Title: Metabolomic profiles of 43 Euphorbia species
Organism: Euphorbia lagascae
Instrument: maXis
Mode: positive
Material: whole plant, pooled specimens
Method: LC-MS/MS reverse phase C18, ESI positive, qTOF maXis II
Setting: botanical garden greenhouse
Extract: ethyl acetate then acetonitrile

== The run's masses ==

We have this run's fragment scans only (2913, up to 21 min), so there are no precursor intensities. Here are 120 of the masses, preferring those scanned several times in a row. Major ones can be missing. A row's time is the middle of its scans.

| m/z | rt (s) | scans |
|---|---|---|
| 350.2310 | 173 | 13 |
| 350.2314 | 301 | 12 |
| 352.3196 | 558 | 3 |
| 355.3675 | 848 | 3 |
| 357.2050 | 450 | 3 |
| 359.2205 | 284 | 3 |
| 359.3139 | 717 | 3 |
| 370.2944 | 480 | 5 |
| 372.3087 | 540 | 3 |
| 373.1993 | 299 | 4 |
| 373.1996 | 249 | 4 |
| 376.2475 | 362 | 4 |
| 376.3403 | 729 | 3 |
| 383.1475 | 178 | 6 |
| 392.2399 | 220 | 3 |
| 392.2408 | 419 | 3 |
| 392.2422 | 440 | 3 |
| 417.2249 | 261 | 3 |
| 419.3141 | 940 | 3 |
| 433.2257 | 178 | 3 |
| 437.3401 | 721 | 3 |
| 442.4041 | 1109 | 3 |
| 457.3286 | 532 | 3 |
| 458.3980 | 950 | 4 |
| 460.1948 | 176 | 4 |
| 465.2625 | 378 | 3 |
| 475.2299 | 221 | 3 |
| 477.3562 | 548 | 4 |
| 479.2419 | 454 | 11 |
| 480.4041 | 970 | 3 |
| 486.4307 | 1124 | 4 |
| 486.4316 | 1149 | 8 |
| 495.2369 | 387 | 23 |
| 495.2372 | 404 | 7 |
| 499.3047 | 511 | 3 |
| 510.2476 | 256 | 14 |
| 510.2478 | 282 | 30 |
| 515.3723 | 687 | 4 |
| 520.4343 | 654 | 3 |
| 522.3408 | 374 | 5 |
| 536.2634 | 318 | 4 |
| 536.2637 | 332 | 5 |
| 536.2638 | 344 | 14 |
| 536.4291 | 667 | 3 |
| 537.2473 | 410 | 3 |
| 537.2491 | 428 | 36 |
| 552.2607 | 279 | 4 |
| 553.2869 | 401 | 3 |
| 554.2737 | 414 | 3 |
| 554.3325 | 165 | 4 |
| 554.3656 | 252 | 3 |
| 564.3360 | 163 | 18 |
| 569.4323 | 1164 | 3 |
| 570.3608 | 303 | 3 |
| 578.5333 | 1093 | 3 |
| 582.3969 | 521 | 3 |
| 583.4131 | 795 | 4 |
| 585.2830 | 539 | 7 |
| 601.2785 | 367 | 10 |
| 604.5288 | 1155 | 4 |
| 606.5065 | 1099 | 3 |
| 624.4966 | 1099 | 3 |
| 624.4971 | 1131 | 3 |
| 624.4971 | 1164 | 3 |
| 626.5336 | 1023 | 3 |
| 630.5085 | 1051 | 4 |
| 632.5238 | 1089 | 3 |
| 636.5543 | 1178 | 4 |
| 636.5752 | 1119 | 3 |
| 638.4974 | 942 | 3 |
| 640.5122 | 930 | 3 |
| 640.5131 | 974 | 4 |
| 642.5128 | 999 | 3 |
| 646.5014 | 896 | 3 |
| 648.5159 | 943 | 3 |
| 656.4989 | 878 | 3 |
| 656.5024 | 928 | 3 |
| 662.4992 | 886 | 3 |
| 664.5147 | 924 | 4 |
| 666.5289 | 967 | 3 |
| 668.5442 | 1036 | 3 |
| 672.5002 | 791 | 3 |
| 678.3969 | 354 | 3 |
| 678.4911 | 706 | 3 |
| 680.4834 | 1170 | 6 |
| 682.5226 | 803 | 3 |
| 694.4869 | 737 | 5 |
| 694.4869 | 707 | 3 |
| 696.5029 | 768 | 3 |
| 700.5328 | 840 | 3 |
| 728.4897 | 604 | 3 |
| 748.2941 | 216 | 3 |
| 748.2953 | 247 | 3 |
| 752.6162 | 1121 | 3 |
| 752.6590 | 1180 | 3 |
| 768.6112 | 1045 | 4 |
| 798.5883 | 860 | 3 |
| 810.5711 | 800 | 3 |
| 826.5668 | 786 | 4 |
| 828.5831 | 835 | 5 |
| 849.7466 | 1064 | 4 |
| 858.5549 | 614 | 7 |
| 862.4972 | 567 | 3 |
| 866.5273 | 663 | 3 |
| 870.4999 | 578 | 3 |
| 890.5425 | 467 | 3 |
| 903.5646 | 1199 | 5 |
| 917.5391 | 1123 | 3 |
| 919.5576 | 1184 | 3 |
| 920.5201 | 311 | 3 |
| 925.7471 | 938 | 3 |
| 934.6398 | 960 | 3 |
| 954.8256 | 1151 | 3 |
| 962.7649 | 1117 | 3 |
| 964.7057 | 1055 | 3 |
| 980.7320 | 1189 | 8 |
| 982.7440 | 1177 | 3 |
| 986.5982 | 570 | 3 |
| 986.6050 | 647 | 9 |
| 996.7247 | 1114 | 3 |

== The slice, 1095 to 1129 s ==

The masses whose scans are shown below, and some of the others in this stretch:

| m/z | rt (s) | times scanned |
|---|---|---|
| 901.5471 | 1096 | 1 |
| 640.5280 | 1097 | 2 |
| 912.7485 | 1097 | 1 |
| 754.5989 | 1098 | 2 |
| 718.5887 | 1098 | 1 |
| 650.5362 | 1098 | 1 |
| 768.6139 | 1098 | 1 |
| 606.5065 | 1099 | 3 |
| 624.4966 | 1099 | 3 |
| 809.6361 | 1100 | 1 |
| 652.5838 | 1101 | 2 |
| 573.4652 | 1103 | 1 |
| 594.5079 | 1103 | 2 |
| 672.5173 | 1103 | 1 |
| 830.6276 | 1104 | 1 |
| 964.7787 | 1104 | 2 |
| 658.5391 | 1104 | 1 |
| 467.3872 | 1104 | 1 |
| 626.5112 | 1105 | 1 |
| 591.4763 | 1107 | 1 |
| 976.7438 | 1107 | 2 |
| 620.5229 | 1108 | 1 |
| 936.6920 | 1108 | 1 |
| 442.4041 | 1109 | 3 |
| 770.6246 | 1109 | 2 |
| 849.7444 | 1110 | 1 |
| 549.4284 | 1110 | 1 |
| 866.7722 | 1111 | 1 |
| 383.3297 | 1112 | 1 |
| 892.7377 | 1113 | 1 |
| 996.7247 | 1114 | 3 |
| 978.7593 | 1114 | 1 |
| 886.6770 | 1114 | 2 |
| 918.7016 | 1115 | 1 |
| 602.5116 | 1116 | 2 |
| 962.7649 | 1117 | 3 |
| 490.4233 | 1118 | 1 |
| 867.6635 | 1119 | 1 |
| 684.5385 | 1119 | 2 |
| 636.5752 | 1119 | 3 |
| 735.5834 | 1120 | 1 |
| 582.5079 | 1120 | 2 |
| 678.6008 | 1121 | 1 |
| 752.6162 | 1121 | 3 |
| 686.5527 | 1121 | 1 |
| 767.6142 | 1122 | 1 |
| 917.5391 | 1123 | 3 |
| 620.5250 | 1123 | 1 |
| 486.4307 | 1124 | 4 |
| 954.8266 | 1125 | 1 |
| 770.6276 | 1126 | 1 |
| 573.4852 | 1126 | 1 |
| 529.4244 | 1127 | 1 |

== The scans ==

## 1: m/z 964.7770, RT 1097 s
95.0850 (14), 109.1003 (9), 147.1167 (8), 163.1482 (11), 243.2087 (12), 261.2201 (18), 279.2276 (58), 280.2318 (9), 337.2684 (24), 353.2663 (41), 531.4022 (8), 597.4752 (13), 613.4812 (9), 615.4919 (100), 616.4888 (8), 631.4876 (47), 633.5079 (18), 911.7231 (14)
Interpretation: Low-mass fragments fit 109.1003 C8H13+, 95.0850 C7H11+. No formula scored well. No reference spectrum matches.

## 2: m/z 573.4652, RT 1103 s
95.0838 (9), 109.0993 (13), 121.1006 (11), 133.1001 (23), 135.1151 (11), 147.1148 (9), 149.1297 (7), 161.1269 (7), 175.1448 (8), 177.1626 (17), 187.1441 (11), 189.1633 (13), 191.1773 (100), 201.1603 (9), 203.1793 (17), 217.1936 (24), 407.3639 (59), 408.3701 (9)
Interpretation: Likely formula C40H60O2 ([M+H]+, ion C40H61O2+).
Peaks: 407.3639: C30H47+; 217.1936: C16H25+; 191.1773: C14H23+; 189.1633: C14H21+; 177.1626: C13H21+; 95.0838: C7H11+

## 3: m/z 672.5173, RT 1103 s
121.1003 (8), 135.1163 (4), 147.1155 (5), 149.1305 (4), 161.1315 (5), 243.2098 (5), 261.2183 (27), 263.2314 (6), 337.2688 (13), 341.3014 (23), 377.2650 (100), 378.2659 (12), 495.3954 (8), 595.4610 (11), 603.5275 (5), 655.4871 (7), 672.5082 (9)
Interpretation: Likely formula C41H66O6 ([M+NH4]+, ion C41H70NO6+).
Peaks: 672.5082: C41H70NO6+ precursor; 655.4871: C41H67O6+; 377.2650: C23H37O4+; 341.3014: C21H41O3+; 261.2183: C18H29O+; 243.2098: C18H27+

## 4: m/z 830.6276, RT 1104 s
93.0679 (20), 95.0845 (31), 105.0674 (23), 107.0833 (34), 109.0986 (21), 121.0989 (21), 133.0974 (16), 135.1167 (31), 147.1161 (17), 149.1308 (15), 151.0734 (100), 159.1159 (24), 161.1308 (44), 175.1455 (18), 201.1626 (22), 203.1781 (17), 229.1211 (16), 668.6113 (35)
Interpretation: Best ion formula, uncertain: C53H84NO6+.
Peaks: 229.1211: C15H17O2+; 203.1781: C15H23+; 201.1626: C15H21+; 159.1159: C12H15+; 151.0734: C9H11O2+; 95.0845: C7H11+

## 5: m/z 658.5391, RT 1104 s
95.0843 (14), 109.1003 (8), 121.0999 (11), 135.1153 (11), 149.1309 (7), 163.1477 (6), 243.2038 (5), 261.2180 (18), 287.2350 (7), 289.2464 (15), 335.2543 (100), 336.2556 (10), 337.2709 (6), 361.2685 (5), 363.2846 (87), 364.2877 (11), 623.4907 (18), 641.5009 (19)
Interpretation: Likely formula C41H68O5 ([M+NH4]+, ion C41H72NO5+). Class: Glycerolipids.
Peaks: 363.2846: C23H39O3+; 337.2709: C21H37O3+; 335.2543: C21H35O3+; 287.2350: C20H31O+; 261.2180: C18H29O+; 163.1477: C12H19+; 109.1003: C8H13+; 95.0843: C7H11+

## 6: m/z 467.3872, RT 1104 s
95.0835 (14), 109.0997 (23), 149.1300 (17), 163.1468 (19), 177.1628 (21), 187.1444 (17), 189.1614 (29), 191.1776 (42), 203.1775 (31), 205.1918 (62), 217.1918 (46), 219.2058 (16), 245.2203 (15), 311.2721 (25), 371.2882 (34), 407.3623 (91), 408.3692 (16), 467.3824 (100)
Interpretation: Best ion formula, uncertain: C32H51O2+. This spectrum alone may not be enough to confirm it.

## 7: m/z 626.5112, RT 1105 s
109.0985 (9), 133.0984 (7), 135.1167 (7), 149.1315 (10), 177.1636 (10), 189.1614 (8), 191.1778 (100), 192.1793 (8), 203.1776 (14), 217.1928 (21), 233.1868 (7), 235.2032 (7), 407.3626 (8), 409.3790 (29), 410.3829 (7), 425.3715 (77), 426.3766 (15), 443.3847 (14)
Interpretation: Best ion formula, uncertain: C40H68NO4+.
Peaks: 443.3847: C30H51O2+; 409.3790: C30H49+; 407.3626: C30H47+; 235.2032: C16H27O+; 217.1928: C16H25+; 203.1776: C15H23+; 191.1778: C14H23+; 189.1614: C14H21+

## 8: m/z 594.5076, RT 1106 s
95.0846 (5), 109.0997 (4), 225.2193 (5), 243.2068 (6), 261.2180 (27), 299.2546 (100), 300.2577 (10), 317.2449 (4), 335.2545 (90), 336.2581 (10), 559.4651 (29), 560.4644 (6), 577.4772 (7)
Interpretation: diacylglycerol; DG 15:0_18:3; C36H64O5; [M+NH4]+. Chain lengths come from the fragments; sn-positions and double-bond positions are open.
Peaks: 577.4772: C36H65O5+; 560.4644: C35H62NO4+; 559.4651: C36H63O4+; 335.2545: C21H35O3+; 317.2449: C21H33O2+; 299.2546: C18H35O3+; 261.2180: C18H29O+; 225.2193: C15H29O+; 109.0997: C8H13+; 95.0846: C7H11+

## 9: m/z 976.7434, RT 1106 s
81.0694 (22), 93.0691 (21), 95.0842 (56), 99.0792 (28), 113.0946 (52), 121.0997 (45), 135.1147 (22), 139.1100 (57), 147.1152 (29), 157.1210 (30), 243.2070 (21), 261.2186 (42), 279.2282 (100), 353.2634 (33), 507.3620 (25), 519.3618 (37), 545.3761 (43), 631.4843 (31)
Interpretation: Low-mass fragments fit 95.0842 C7H11+, 93.0691 C7H9+, 81.0694 C6H9+. No formula scored well. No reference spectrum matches.

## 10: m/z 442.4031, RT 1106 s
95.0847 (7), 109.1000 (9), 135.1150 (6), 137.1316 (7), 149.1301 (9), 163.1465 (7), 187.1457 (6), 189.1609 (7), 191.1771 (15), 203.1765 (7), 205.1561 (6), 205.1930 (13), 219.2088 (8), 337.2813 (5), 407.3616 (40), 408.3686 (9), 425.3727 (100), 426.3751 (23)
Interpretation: Likely formula C30H48O ([M+NH4]+, ion C30H52NO+). This scan alone may not settle the call.
Peaks: 425.3727: C30H49O+; 219.2088: C16H27+; 205.1930: C15H25+; 205.1561: C14H21O+; 191.1771: C14H23+; 187.1457: C14H19+; 163.1465: C12H19+; 137.1316: C10H17+; 109.1000: C8H13+; 95.0847: C7H11+

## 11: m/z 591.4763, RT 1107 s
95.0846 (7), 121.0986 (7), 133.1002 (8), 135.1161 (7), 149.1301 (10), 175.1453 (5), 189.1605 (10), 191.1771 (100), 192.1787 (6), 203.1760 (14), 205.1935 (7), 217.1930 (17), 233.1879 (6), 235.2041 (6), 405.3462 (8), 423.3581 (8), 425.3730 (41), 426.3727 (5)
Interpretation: Best ion formula, uncertain: C40H63O3+. This ion alone may not settle the call.
Peaks: 425.3730: C30H49O+; 423.3581: C30H47O+; 405.3462: C30H45+; 235.2041: C16H27O+; 233.1879: C16H25O+; 217.1930: C16H25+; 205.1935: C15H25+; 191.1771: C14H23+; 95.0846: C7H11+

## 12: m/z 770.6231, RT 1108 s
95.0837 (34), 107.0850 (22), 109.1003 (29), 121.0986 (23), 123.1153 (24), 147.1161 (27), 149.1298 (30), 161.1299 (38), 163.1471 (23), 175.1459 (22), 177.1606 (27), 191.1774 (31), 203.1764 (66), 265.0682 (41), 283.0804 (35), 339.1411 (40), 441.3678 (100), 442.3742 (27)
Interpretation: Low-mass fragments fit 163.1471 C12H19+, 123.1153 C9H15+, 109.1003 C8H13+, 107.0850 C8H11+. No formula scored well. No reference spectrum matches.

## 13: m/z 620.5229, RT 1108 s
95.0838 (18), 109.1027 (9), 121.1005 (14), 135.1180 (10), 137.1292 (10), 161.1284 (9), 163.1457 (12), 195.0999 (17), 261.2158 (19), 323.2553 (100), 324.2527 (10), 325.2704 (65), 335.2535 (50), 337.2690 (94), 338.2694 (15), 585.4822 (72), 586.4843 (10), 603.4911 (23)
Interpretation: Fragments are those of a diacylglycerol. Mass fits DG 35:4, C38H66O5, as [M+NH4]+.
Peaks: 603.4911: C38H67O5+; 585.4822: C38H65O4+; 335.2535: C21H35O3+; 325.2704: C20H37O3+; 323.2553: C20H35O3+; 195.0999: C11H15O3+; 95.0838: C7H11+

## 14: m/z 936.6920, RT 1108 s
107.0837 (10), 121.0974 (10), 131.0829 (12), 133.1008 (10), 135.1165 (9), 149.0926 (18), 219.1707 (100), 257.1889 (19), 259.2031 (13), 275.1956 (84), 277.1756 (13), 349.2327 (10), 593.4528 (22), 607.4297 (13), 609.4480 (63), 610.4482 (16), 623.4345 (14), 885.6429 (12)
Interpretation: No formula scored well. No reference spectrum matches.

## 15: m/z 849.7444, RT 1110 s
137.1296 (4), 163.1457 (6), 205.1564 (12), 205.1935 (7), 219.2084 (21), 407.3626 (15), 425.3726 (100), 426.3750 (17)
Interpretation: Elutes with scan 10, and together they fit one molecule, C30H48O, as [M+NH4]+ there and [2M+H]+ here. So this ion is probably C60H97O2+.
Peaks: 425.3726: C30H49O+; 407.3626: C30H47+; 219.2084: C16H27+; 205.1935: C15H25+; 205.1564: C14H21O+

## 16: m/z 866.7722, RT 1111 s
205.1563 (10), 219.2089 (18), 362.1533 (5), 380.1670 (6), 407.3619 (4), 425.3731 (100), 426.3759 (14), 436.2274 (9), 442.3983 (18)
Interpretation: Comes out with scan 10, and together they fit one molecule, C30H48O, as [M+NH4]+ there and [2M+NH4]+ here. So this ion is probably C60H100NO2+.
Peaks: 425.3731: C30H49O+; 407.3619: C30H47+; 219.2089: C16H27+; 205.1563: C14H21O+

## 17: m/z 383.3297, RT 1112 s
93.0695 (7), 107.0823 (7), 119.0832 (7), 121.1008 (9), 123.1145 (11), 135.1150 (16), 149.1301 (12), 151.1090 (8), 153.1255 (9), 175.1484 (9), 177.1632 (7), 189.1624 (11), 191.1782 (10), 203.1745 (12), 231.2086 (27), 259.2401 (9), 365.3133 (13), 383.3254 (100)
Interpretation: Best ion formula, uncertain: C27H43O+.

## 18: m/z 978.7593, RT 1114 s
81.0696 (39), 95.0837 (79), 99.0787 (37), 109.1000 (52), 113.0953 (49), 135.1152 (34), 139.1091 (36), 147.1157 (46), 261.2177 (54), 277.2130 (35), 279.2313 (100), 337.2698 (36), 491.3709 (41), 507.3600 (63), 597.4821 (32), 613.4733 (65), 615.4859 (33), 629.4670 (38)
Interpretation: Low-mass fragments fit 113.0953 C7H13O+, 109.1000 C8H13+, 81.0696 C6H9+. No formula scored well. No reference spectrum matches.

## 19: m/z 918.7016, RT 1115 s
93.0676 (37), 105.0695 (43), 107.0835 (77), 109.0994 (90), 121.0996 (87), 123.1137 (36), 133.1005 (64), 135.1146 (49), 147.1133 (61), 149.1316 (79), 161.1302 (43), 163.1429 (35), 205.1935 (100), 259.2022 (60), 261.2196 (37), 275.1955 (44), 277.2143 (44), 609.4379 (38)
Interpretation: Low-mass fragments fit 163.1429 C7H19N2O2+, 109.0994 C8H13+, 105.0695 C8H9+. No formula scored well. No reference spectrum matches.

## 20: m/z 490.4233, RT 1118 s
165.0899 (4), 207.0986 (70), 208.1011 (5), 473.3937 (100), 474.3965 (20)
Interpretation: [M+NH4]+ of C31H52O3; probably alpha-TOCHOPHERYL ACETATE, CC(=O)Oc1c(C)c(C)c2c(c1C)CCC(C)(CCCC(C)CCCC(C)CCCC(C)C)O2 or a near isomer.
Peaks: 473.3937: C31H53O3+; 165.0899: C10H13O2+

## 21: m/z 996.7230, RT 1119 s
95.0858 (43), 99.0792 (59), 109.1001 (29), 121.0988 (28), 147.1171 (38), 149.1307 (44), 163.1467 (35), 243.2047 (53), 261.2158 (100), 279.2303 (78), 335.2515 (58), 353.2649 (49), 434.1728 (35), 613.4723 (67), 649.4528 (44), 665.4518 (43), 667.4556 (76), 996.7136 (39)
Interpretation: Low-mass fragments fit 163.1467 C12H19+, 109.1001 C8H13+. No formula scored well. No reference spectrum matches.

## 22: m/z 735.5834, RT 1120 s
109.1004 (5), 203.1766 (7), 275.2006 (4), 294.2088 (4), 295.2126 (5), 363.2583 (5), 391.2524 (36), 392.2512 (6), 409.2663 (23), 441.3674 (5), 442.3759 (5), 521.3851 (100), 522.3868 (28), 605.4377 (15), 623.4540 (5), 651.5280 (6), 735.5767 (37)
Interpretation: Best ion formula, uncertain: C43H79N2O7+.

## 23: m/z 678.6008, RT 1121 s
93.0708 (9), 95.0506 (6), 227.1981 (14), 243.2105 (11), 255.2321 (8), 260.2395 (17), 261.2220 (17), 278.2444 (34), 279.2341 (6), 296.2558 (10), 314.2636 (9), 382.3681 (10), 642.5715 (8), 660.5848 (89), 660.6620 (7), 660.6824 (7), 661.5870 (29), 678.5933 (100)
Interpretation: Tentatively the lipid Cer 42:3;O4 (C42H79NO5, [M+H]+).
Peaks: 678.5933: C42H80NO5+ precursor; 660.5848: C42H78NO4+; 296.2558: C18H34NO2+; 278.2444: C18H32NO+; 227.1981: C14H27O2+

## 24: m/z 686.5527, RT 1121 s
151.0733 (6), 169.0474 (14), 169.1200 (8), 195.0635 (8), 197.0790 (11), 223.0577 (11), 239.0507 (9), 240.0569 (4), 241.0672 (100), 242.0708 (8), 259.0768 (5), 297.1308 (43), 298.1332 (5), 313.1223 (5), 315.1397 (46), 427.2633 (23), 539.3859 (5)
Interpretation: Best ion formula, uncertain: C39H76NO8+.
Peaks: 315.1397: C15H23O7+; 297.1308: C15H21O6+; 223.0577: C11H11O5+; 197.0790: C10H13O4+; 195.0635: C10H11O4+; 169.1200: C10H17O2+; 169.0474: C8H9O4+; 151.0733: C9H11O2+

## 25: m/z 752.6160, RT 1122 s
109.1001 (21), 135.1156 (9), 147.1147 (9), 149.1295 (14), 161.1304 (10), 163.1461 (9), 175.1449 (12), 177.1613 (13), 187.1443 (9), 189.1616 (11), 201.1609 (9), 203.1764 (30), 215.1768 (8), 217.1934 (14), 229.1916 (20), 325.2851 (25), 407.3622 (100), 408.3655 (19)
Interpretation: Likely formula C48H78O5 ([M+NH4]+, ion C48H82NO5+).
Peaks: 407.3622: C30H47+; 325.2851: C24H37+; 217.1934: C16H25+; 215.1768: C16H23+; 189.1616: C14H21+; 163.1461: C12H19+; 109.1001: C8H13+

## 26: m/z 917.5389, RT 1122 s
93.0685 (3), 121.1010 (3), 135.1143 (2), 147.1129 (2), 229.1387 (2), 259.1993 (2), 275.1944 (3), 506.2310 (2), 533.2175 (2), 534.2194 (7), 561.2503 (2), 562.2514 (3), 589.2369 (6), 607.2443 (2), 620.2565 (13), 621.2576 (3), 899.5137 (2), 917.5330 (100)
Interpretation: Low-mass fragments fit 93.0685 C7H9+. No formula scored well. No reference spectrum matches.

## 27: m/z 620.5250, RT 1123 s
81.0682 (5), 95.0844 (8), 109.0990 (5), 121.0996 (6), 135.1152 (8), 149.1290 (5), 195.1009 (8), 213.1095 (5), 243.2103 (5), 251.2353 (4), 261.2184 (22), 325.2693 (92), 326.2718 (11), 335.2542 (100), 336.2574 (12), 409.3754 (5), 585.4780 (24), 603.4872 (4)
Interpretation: Likely formula C38H66O5 ([M+NH4]+, ion C38H70NO5+).
Peaks: 335.2542: C21H35O3+; 325.2693: C20H37O3+; 261.2184: C18H29O+; 251.2353: C17H31O+; 213.1095: C11H17O4+; 195.1009: C11H15O3+; 95.0844: C7H11+

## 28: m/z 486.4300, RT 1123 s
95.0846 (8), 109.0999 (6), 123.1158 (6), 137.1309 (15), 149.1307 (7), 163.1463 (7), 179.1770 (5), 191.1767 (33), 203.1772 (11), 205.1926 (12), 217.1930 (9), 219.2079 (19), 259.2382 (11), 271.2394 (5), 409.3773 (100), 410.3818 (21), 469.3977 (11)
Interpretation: Likely formula C32H52O2 ([M+NH4]+, ion C32H56NO2+). Much of the strong signal is not assigned to this ion.

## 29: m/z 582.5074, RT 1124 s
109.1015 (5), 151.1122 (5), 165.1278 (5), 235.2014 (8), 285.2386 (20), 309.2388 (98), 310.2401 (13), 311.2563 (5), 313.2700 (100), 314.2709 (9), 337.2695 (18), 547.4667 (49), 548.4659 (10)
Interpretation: Level 3: DG 16:0_16:2 | C35H64O5 | [M+NH4]+. Double-bond positions are not determined.
Peaks: 548.4659: C34H62NO4+; 547.4667: C35H63O4+; 337.2695: C21H37O3+; 313.2700: C19H37O3+; 311.2563: C19H35O3+; 309.2388: C19H33O3+; 285.2386: C17H33O3+

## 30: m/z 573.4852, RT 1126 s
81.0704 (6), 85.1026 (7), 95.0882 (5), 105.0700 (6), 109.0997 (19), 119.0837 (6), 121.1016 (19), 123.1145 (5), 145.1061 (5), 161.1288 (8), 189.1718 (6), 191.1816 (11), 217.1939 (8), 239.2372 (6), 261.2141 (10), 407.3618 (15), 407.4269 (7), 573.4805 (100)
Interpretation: Low-mass fragments fit 119.0837 C9H11+, 109.0997 C8H13+, 105.0700 C8H9+. No formula scored well. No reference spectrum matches.

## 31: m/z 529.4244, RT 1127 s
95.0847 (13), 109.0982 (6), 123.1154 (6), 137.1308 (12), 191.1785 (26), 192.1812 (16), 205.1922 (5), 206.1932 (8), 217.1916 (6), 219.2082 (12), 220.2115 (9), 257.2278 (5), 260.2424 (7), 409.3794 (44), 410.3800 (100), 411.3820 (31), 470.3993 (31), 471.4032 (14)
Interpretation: The ion is C34H57O4+. Much of the strong signal is not assigned to this ion.

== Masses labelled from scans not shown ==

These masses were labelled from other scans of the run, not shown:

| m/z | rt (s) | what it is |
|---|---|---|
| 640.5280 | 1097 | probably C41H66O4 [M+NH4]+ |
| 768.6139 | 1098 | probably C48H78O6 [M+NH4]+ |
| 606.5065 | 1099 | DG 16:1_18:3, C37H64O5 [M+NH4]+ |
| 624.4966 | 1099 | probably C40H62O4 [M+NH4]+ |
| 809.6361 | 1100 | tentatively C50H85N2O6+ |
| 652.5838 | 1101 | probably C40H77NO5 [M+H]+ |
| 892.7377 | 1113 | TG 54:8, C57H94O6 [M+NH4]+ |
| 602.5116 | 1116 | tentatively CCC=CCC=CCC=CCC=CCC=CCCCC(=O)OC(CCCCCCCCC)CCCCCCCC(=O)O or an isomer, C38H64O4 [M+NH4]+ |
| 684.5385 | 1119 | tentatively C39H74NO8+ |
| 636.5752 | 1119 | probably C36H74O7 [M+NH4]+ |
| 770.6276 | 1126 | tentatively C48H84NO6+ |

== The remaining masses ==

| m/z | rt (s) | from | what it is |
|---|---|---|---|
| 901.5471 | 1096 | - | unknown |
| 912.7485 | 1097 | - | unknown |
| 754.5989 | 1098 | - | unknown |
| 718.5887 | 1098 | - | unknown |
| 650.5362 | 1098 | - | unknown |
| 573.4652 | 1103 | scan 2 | probably C40H60O2 [M+H]+ |
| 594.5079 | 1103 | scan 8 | DG 15:0_18:3, C36H64O5 [M+NH4]+ |
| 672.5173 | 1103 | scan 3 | probably C41H66O6 [M+NH4]+ |
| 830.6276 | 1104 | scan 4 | tentatively C53H84NO6+ |
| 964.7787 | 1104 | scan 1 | unknown |
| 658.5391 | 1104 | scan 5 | probably C41H68O5 [M+NH4]+ |
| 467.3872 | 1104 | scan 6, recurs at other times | tentatively C32H51O2+ (perhaps background, or a peak's tail) |
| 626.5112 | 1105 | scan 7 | tentatively C40H68NO4+ |
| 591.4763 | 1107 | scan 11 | tentatively C40H63O3+ |
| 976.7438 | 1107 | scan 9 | unknown |
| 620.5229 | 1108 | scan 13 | DG 35:4, C38H66O5 [M+NH4]+ |
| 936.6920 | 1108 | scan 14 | unknown |
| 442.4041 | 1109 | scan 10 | probably C30H48O [M+NH4]+ |
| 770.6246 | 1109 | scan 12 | unknown |
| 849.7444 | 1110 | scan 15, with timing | probably [2M+H]+ of the molecule that gives 442.4041 (C30H48O) |
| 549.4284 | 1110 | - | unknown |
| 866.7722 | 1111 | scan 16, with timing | probably [2M+NH4]+ of the molecule that gives 442.4041 (C30H48O) |
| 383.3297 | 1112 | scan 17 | tentatively C27H43O+ |
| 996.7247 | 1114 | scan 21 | unknown |
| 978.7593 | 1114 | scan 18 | unknown |
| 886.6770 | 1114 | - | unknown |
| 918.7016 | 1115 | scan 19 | unknown |
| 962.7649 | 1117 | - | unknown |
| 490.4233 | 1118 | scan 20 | likely alpha-TOCHOPHERYL ACETATE or an isomer, C31H52O3 [M+NH4]+ |
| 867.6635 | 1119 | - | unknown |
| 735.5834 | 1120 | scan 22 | tentatively C43H79N2O7+ |
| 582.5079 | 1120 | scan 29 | DG 16:0_16:2, C35H64O5 [M+NH4]+ |
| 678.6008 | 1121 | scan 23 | tentatively Cer 42:3;O4, C42H79NO5 [M+H]+ |
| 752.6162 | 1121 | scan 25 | probably C48H78O5 [M+NH4]+ |
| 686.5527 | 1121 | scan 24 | tentatively C39H76NO8+ |
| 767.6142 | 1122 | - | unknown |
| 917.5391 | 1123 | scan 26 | unknown |
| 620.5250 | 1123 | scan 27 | probably C38H66O5 [M+NH4]+ |
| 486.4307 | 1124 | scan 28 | probably C32H52O2 [M+NH4]+ (the spectrum may be mixed) |
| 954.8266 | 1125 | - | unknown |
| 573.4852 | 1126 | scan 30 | unknown |
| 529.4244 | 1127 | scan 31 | probably C34H57O4+ (the spectrum may be mixed) |

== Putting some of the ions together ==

- At 1109 s, 3 masses probably come from one molecule, C30H48O: 442.4041 [M+NH4]+, 849.7444 [2M+H]+ and 866.7722 [2M+NH4]+.